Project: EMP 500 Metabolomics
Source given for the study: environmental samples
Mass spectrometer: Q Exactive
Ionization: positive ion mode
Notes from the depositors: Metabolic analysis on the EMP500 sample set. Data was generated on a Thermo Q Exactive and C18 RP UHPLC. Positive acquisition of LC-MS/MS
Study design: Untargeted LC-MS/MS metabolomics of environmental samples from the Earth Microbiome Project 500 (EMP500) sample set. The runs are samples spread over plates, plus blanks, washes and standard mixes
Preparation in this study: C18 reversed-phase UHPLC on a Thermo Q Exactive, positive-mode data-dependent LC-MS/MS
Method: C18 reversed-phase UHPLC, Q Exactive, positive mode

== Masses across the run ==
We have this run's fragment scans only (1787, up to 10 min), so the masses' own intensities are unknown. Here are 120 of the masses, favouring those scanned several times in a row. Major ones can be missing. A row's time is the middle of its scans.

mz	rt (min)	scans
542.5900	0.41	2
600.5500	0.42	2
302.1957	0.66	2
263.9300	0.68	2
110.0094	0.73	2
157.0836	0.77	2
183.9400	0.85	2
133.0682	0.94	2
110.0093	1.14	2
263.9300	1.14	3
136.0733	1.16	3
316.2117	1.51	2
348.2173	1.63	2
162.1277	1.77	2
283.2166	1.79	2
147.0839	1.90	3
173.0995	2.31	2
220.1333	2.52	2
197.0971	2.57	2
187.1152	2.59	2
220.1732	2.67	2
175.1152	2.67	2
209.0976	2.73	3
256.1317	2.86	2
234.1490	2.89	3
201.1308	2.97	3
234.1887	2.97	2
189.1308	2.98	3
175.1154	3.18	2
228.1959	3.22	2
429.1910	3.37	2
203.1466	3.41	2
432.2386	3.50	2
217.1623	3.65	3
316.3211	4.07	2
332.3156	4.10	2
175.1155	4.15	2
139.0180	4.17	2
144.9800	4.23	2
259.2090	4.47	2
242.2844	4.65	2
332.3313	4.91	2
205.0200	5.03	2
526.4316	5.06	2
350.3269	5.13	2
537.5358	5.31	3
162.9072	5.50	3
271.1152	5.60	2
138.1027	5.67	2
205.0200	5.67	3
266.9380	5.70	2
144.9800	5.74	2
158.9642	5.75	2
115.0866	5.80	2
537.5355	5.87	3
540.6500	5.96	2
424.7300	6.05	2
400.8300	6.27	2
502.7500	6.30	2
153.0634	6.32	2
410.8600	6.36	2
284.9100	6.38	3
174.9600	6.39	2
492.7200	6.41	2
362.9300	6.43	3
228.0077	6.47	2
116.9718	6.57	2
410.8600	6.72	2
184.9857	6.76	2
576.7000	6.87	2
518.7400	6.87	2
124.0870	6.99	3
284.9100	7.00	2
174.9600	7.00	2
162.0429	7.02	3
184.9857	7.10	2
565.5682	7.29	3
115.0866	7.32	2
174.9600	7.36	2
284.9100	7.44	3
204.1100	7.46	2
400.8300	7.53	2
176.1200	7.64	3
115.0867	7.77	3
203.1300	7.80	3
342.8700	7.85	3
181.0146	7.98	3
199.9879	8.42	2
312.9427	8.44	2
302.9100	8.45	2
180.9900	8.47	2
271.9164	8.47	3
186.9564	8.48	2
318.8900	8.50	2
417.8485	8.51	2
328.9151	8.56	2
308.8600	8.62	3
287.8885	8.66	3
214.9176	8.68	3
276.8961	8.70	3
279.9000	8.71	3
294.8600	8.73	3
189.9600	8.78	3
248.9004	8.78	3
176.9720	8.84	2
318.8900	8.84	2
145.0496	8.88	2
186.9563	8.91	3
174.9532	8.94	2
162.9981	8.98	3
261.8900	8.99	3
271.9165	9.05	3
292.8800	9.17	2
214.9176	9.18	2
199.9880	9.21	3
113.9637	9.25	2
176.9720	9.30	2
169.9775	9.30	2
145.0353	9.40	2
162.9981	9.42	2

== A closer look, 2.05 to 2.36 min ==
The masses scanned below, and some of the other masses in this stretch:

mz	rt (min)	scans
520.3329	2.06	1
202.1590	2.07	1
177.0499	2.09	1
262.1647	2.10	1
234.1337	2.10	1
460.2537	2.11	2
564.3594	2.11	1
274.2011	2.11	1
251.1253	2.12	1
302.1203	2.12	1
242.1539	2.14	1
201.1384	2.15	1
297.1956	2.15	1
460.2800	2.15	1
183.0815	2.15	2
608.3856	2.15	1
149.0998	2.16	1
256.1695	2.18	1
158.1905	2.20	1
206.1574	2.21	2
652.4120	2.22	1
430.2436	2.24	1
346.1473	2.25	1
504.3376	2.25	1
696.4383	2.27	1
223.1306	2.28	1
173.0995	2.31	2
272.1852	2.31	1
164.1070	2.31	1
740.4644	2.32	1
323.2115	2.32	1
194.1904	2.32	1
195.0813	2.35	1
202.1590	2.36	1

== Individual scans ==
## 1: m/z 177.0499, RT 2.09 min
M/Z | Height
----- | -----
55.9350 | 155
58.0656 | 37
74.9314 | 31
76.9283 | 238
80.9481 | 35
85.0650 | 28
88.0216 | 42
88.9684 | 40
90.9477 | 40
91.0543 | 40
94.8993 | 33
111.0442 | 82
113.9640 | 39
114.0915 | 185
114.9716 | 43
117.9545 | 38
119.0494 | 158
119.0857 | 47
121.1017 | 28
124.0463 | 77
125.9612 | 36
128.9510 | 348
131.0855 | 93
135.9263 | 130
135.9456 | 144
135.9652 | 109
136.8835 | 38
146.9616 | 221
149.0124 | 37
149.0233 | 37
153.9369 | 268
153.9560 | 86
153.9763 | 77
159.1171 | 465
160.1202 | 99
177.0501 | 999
Low-mass fragments fit 111.0442 C6H7O2+, 91.0543 C7H7+.

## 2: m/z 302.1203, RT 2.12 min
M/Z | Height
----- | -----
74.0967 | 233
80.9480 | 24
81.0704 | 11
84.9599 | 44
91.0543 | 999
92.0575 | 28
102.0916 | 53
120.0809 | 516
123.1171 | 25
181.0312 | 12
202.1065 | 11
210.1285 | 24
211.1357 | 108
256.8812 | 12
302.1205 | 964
Ion formula probably C11H21NNaO7+. Another ion of the same compound would help confirm this.
Peaks:
  m/z 74.0967 C4H12N+
  m/z 91.0543 C7H7+
  m/z 102.0916 C5H12NO+
  m/z 120.0809 C8H10N+
  m/z 302.1205 C11H21NNaO7+ precursor

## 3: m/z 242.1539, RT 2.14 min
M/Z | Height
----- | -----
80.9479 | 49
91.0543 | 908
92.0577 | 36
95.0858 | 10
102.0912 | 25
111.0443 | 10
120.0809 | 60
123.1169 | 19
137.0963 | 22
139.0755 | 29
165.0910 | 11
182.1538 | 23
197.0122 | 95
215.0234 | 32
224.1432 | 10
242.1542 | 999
The ion is C16H20NO+. Likely class: Benzene and substituted derivatives.
Peaks:
  m/z 91.0543 C7H7+ (C9H13NO lost)
  m/z 120.0809 C8H10N+ (C8H10O lost)
  m/z 242.1542 C16H20NO+ precursor

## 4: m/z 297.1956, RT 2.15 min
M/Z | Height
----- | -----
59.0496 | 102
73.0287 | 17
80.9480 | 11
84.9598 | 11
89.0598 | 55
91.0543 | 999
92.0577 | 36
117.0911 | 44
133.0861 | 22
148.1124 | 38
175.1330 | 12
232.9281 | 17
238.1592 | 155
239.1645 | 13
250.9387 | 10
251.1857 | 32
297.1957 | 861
The ion is C19H25N2O+.
Peaks:
  m/z 59.0496 C3H7O+
  m/z 91.0543 C7H7+
  m/z 238.1592 C17H20N+ (C2H5NO lost)
  m/z 297.1957 C19H25N2O+ precursor

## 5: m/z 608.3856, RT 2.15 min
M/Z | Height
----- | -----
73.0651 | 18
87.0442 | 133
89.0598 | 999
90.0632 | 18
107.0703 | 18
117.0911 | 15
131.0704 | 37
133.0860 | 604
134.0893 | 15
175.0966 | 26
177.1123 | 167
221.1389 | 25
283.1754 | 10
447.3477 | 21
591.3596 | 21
Formula C26H54O14, ion [M+NH4]+. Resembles HO-PEG13-OH (OCCOCCOCCOCCOCCOCCOCCOCCOCCOCCOCCOCCOCCO) but not peak for peak; possibly an isomer.
Peaks:
  m/z 73.0651 C4H9O+
  m/z 87.0442 C4H7O2+
  m/z 89.0598 C4H9O2+
  m/z 117.0911 C6H13O2+
  m/z 133.0860 C6H13O3+
  m/z 177.1123 C8H17O4+
  m/z 221.1389 C10H21O5+

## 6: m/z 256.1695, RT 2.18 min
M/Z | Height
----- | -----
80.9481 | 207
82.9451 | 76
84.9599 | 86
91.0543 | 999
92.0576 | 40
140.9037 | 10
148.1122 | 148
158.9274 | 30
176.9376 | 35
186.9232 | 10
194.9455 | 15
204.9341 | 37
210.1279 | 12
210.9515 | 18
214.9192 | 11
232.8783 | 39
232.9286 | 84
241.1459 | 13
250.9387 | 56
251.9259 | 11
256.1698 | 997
The ion is C17H22NO+. Likely class: Benzene and substituted derivatives.
Peaks:
  m/z 91.0543 C7H7+ (C10H15NO lost)
  m/z 148.1122 C10H14N+ (C7H8O lost)
  m/z 256.1698 C17H22NO+ precursor

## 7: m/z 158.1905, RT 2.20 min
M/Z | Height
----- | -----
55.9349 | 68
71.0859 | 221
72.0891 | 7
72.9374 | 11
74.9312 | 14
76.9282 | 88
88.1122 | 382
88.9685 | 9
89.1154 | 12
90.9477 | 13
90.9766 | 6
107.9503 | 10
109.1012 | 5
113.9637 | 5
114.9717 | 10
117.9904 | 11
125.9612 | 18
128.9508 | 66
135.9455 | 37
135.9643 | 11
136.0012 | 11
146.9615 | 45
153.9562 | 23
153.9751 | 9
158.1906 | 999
The ion is C10H24N+. Likely class: Organonitrogen compounds.
Peaks:
  m/z 71.0859 C5H11+ (C5H13N lost)
  m/z 88.1122 C5H14N+ (C5H10 lost)
  m/z 158.1906 C10H24N+ precursor

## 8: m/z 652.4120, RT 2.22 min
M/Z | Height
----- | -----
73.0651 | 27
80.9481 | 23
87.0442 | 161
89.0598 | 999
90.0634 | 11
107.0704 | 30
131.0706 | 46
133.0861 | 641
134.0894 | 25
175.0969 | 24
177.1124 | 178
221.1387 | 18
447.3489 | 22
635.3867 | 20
C28H58O15, [M+NH4]+: HO-PEG14-OH or an isomer (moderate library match). OCCOCCOCCOCCOCCOCCOCCOCCOCCOCCOCCOCCOCCOCCO.
Peaks:
  m/z 73.0651 C4H9O+
  m/z 87.0442 C4H7O2+
  m/z 89.0598 C4H9O2+
  m/z 131.0706 C6H11O3+
  m/z 133.0861 C6H13O3+
  m/z 175.0969 C8H15O4+
  m/z 177.1124 C8H17O4+
  m/z 221.1387 C10H21O5+
  m/z 635.3867 C28H59O15+ (NH3 lost)

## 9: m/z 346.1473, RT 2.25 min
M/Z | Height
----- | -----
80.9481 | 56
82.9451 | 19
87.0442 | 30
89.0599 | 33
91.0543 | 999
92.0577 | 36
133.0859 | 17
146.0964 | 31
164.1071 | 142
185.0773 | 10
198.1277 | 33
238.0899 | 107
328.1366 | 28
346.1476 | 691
Formula only (level 4): C19H23NO3S, [M+H]+.
Peaks:
  m/z 91.0543 C7H7+
  m/z 164.1071 C10H14NO+ (C9H10O2S lost)
  m/z 238.0899 C12H16NO2S+ (C7H8O lost)
  m/z 346.1476 C19H24NO3S+ precursor

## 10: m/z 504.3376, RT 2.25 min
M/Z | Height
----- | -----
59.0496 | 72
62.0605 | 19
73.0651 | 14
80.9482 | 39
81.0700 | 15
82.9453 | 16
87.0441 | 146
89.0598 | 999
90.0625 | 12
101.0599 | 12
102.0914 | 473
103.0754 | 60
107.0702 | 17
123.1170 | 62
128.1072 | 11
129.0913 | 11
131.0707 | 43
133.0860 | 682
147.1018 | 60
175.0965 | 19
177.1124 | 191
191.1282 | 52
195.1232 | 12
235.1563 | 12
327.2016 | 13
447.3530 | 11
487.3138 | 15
The ion is C22H50NO11+. Likely class: Organooxygen compounds.
Peaks:
  m/z 59.0496 C3H7O+
  m/z 87.0441 C4H7O2+
  m/z 89.0598 C4H9O2+
  m/z 103.0754 C5H11O2+
  m/z 123.1170 C9H15+
  m/z 131.0707 C6H11O3+
  m/z 133.0860 C6H13O3+
  m/z 147.1018 C7H15O3+
  m/z 177.1124 C8H17O4+
  m/z 191.1282 C9H19O4+

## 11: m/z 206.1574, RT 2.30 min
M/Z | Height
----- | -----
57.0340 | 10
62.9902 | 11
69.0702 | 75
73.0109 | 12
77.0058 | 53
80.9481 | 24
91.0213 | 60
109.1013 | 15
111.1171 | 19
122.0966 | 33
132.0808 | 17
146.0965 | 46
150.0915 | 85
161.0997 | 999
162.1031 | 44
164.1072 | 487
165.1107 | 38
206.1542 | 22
Ion formula probably C10H24NOS+. Another ion of the same compound would help confirm this.
Peaks:
  m/z 69.0702 C5H9+
  m/z 77.0058 C2H5OS+ (C8H19N lost)
  m/z 91.0213 C3H7OS+ (C7H17N lost)
  m/z 161.0997 C8H17OS+ (C2H7N lost)

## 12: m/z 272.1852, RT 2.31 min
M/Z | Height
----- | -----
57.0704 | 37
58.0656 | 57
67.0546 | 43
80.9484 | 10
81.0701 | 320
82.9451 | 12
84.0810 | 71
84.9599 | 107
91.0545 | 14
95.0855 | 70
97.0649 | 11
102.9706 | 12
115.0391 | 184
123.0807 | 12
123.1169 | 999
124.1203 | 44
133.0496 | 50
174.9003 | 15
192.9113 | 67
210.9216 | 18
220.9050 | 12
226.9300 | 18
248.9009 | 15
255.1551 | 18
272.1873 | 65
The ion is C14H26NO4+.
Peaks:
  m/z 58.0656 C3H8N+
  m/z 67.0546 C5H7+
  m/z 81.0701 C6H9+ (C8H17NO4 lost)
  m/z 84.0810 C5H10N+ (C9H16O4 lost)
  m/z 95.0855 C7H11+ (C7H15NO4 lost)
  m/z 115.0391 C5H7O3+ (C9H19NO lost)
  m/z 123.1169 C9H15+ (C5H11NO4 lost)
  m/z 133.0496 C5H9O4+ (C9H17N lost)
  m/z 272.1873 C14H26NO4+ precursor

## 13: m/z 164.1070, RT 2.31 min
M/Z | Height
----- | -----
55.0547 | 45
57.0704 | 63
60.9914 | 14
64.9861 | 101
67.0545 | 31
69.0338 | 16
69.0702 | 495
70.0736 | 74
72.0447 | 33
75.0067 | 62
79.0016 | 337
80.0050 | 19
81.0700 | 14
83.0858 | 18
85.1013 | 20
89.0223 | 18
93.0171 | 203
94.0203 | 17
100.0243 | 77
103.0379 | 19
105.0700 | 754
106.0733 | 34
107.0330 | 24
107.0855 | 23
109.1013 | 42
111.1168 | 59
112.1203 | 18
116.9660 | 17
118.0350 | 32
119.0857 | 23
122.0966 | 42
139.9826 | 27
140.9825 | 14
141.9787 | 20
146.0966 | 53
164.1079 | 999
The ion is C10H14NO+.
Peaks:
  m/z 55.0547 C4H7+ (C6H7NO lost)
  m/z 57.0704 C4H9+ (C6H5NO lost)
  m/z 67.0545 C5H7+ (C5H7NO lost)
  m/z 69.0702 C5H9+ (C5H5NO lost)
  m/z 72.0447 C3H6NO+ (C7H8 lost)
  m/z 105.0700 C8H9+ (C2H5NO lost)
  m/z 109.1013 C8H13+ (C2HNO lost)
  m/z 122.0966 C8H12N+ (C2H2O lost)
  m/z 146.0966 C10H12N+ (H2O lost)
  m/z 164.1079 C10H14NO+ precursor

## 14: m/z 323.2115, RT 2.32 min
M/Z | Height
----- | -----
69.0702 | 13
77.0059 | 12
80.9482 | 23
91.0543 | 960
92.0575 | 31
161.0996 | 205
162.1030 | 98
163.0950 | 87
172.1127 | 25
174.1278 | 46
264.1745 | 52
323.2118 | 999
[M+H]+ of C21H26N2O; a weak lead is N-[(1-benzyl-4-phenylpiperidin-4-yl)methyl]acetamide, CC(=O)NCC1(c2ccccc2)CCN(Cc2ccccc2)CC1 or something close to it. Likely class: Piperidines.
Peaks:
  m/z 91.0543 C7H7+
  m/z 174.1278 C12H16N+ (C9H11NO lost)
  m/z 264.1745 C19H22N+ (C2H5NO lost)
  m/z 323.2118 C21H27N2O+ precursor
Chance of each structure for C21H26N2O [M+H]+:
  N-[(1-benzyl-4-phenylpiperidin-4-yl)methyl]acetamide, CC(=O)NCC1(c2ccccc2)CCN(Cc2ccccc2)CC1: 39%
  CCC(=O)N(c1ccccc1)C1CCN(Cc2ccccc2)CC1: 4%
  something else: 57%

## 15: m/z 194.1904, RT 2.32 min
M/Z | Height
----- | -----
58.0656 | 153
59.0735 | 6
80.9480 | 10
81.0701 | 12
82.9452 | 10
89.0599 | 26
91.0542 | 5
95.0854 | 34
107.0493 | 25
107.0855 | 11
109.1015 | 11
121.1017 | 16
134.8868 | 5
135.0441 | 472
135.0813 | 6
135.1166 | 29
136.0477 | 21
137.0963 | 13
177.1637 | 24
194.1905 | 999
Ion C13H24N+, likely [M+H]+ of C13H23N; structure open.

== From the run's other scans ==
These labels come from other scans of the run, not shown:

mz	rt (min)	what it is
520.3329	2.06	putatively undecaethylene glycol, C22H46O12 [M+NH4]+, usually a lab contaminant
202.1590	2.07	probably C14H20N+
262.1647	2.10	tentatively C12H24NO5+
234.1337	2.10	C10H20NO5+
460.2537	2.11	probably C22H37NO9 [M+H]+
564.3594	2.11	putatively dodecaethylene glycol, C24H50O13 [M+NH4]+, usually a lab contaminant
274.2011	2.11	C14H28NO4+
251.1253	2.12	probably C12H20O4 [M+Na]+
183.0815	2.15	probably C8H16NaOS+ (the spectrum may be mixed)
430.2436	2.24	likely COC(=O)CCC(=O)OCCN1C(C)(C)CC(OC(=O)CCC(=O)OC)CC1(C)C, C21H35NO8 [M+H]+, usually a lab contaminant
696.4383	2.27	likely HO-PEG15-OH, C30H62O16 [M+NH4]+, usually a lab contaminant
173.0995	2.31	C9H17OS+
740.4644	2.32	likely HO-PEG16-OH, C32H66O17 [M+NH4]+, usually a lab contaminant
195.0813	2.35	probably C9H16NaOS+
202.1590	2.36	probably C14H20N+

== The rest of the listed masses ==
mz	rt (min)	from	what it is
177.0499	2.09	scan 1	unknown
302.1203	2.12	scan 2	tentatively C11H21NNaO7+
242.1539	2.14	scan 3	C16H20NO+
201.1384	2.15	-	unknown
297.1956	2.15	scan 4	C19H25N2O+
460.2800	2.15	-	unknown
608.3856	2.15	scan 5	tentatively HO-PEG13-OH or an isomer, C26H54O14 [M+NH4]+, usually a lab contaminant
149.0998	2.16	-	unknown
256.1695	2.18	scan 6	C17H22NO+
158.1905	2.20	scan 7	C10H24N+
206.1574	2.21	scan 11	tentatively C10H24NOS+
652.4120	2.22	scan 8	tentatively HO-PEG14-OH or an isomer, C28H58O15 [M+NH4]+, usually a lab contaminant
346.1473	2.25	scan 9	probably C19H23NO3S [M+H]+
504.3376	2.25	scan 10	C22H50NO11+
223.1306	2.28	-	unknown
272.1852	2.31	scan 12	C14H26NO4+
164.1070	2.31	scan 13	C10H14NO+
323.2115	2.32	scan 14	tentatively N-[(1-benzyl-4-phenylpiperidin-4-yl)methyl]acetamide or an isomer, C21H26N2O [M+H]+
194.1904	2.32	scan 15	probably C13H23N [M+H]+